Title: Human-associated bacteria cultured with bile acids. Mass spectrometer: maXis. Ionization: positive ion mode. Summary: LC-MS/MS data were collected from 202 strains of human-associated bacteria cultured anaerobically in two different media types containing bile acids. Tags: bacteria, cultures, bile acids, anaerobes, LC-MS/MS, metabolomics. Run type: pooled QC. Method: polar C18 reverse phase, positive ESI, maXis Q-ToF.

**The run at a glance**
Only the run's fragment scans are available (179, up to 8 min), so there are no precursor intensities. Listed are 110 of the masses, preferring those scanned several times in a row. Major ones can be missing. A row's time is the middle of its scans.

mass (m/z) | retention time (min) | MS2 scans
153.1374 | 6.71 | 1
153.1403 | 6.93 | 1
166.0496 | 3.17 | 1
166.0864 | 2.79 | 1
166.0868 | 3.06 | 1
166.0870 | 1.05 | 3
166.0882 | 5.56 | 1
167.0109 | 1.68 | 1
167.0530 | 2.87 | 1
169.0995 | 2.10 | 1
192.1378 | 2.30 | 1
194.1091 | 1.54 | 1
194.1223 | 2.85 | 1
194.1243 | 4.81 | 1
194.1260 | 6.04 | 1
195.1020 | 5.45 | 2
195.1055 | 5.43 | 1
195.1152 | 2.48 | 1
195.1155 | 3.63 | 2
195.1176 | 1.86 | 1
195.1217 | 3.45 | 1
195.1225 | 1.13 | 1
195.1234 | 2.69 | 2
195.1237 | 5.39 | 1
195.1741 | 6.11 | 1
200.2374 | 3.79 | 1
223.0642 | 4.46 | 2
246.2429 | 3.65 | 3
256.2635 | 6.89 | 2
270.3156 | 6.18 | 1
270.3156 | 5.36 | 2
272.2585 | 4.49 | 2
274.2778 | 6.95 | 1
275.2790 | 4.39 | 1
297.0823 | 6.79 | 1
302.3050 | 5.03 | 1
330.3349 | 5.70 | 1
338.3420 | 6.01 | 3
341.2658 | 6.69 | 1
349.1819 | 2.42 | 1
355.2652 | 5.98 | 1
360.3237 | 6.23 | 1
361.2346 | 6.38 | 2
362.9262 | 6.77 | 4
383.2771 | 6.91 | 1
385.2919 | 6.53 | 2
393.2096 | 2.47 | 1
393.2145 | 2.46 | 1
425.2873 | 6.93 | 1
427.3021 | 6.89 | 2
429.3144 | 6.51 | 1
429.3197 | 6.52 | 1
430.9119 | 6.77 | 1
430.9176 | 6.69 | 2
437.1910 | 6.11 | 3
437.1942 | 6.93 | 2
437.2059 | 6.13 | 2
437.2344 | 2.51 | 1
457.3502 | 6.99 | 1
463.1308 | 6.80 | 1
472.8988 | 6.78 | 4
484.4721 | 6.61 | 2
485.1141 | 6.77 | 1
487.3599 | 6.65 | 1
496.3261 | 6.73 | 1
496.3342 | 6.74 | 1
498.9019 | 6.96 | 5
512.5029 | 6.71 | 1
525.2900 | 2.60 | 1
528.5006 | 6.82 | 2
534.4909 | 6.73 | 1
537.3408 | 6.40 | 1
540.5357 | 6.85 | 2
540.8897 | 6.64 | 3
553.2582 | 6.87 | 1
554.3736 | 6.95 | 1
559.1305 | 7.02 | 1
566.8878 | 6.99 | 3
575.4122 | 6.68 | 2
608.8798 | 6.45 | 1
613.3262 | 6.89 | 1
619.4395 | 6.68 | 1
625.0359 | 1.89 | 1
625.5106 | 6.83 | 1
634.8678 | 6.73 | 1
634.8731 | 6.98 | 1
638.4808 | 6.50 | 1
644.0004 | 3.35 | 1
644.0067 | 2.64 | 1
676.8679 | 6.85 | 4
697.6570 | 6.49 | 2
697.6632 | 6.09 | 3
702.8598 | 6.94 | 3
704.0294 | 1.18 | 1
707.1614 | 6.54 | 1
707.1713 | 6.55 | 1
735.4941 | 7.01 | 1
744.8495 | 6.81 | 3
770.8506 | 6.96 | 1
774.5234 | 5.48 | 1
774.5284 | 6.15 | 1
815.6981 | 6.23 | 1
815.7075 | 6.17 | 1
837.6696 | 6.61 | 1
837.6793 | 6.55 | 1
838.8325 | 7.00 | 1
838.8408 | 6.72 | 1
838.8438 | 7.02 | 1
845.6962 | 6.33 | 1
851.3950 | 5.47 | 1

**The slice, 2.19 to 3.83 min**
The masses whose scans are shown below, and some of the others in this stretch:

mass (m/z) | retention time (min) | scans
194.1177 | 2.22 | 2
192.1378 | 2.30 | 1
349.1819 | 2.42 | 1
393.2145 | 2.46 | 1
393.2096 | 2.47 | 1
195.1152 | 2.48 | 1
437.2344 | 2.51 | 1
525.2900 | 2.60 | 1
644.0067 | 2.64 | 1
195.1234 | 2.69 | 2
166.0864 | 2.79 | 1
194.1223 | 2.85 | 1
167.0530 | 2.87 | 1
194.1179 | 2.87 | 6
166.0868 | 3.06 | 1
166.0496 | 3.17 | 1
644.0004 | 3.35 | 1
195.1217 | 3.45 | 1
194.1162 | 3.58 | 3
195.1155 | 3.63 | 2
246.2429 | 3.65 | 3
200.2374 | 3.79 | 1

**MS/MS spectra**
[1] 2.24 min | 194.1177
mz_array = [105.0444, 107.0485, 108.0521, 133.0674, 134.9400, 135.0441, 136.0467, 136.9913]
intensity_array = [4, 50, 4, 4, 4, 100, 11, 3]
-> Composition C11H16NO2+; not identified further. A better scan would help confirm this. (p = 0.97).
Fragment ions: 107.0485 C7H7O+ (loss of C4H9NO); 135.0441 C8H7O2+ (loss of C3H9N)

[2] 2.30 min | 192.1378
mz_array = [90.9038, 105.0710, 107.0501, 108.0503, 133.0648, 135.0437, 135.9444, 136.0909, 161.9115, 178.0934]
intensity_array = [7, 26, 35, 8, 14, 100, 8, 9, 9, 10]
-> Composition C12H18NO+; not identified further. A better scan would help confirm this. Some main peaks are unassigned, so the spectrum may be mixed.

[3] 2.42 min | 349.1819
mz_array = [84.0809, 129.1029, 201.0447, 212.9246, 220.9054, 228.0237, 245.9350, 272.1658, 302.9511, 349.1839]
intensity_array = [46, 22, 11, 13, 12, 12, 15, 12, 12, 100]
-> Tentative composition C18H23F2N4O+. A better scan would help confirm this.

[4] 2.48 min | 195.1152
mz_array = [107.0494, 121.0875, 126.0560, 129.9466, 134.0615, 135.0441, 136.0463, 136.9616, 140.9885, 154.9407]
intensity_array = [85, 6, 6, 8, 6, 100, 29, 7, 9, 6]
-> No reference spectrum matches. No confident formula.

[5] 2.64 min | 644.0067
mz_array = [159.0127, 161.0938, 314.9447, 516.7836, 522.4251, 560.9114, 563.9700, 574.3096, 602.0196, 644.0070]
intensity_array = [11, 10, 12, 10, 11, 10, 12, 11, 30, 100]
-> Reads as inorganic or metal-containing ion. (p = 0.65)

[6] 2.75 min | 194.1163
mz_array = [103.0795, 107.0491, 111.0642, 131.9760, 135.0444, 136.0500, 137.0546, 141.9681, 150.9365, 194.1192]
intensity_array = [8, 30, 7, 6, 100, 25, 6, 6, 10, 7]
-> Composition C11H16NO2+; not identified further. A better scan would help confirm this. (p = 0.96).
Ranked candidates: (4-carboxyphenyl)methyl-trimethylazanium, C[N+](C)(C)Cc1ccc(C(=O)O)cc1 as [M]+ 13%; 2-phenyl-2-(trimethylazaniumyl)acetate, C[N+](C)(C)C(C(=O)[O-])c1ccccc1 as [M+H]+ 3%; C[N+](C)(C)CC(=O)c1ccc(O)cc1 as [M]+ (in silico) 3%; something else 81%
Fragment ions: 107.0491 C7H7O+ (loss of C4H9NO); 135.0444 C8H7O2+ (loss of C3H9N); 194.1192 C11H16NO2+ (precursor)

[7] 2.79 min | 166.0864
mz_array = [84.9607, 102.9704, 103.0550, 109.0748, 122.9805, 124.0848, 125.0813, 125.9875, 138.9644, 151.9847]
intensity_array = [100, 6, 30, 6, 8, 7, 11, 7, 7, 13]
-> Tentative composition C9H12NO2+. Some main peaks are unassigned, so the spectrum may be mixed.

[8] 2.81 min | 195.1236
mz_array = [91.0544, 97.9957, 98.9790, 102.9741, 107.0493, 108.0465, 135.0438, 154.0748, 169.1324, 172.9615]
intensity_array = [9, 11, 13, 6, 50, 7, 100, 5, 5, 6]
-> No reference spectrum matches. No confident formula.

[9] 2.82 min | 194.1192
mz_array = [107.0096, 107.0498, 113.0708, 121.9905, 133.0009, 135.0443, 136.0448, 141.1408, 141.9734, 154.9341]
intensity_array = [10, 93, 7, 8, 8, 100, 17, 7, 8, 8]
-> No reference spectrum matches. No confident formula. By mass alone: 107.0498 C7H7O+.

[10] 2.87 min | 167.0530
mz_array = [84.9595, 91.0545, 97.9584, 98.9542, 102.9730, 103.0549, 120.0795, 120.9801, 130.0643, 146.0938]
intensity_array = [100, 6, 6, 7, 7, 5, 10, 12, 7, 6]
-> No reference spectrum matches. No confident formula. By mass alone: 103.0549 C8H7+, 91.0545 C7H7+.

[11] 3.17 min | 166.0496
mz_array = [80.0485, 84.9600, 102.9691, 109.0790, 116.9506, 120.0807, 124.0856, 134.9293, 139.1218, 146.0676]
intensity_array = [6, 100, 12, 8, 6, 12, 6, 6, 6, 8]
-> Tentative composition C8H8NO3+. The call may need more than this one scan. Some main peaks are unassigned, so the spectrum may be mixed.

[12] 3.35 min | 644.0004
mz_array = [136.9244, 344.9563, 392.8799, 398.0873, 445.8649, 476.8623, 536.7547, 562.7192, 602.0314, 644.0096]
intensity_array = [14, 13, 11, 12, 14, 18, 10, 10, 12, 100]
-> Reads as inorganic or metal-containing ion. (p = 0.65)

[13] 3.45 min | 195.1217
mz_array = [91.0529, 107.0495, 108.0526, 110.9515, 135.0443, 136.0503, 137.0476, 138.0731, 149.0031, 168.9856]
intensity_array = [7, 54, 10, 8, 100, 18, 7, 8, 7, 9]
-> Composition C11H16NO2+; not identified further. What was isolated is the M+1 isotope of that ion. (p = 0.96)

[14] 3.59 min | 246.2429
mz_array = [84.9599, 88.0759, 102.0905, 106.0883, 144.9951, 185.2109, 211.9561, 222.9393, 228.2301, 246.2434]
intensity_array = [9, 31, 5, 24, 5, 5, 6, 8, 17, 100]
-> Composition C14H32NO2+; not identified further.

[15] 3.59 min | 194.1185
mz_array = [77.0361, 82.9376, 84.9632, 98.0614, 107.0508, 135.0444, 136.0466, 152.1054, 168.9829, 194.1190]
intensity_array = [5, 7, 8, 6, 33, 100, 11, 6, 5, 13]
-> Composition C11H16NO2+; not identified further. A better scan would help confirm this. (p = 0.98).
Ranked candidates: (4-carboxyphenyl)methyl-trimethylazanium, C[N+](C)(C)Cc1ccc(C(=O)O)cc1 as [M]+ 13%; 2-phenyl-2-(trimethylazaniumyl)acetate, C[N+](C)(C)C(C(=O)[O-])c1ccccc1 as [M+H]+ 3%; C[N+](C)(C)CC(=O)c1ccc(O)cc1 as [M]+ (in silico) 3%; something else 81%
Fragment ions: 135.0444 C8H7O2+ (loss of C3H9N); 194.1190 C11H16NO2+ (precursor)

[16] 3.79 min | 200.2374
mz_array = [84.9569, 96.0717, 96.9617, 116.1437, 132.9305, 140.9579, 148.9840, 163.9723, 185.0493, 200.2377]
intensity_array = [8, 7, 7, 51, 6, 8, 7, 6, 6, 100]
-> Composition C13H30N+; not identified further.

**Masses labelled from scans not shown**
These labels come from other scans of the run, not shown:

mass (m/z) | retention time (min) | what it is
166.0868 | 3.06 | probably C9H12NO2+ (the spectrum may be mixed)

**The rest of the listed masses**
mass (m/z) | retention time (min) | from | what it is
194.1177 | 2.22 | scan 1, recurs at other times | probably C11H16NO2+ (perhaps background, or a peak's tail)
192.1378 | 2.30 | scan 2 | probably C12H18NO+ (the spectrum may be mixed)
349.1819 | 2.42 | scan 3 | tentatively C18H23F2N4O+
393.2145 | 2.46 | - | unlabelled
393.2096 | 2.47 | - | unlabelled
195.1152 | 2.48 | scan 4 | unlabelled
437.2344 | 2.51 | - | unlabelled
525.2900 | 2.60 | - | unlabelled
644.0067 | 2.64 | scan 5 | probably an inorganic or metal-containing ion
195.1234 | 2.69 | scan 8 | unlabelled
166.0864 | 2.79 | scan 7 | tentatively C9H12NO2+ (the spectrum may be mixed)
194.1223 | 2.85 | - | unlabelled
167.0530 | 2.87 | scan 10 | unlabelled
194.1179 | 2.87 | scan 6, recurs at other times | probably C11H16NO2+ (perhaps background, or a peak's tail)
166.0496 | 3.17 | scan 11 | tentatively C8H8NO3+ (the spectrum may be mixed)
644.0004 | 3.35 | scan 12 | probably an inorganic or metal-containing ion
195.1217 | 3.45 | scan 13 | perhaps an isotope peak of C11H16NO2+
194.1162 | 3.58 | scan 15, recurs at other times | probably C11H16NO2+ (perhaps background, or a peak's tail)
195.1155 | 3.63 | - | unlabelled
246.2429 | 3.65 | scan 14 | probably C14H32NO2+
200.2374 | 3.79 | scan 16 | probably C13H30N+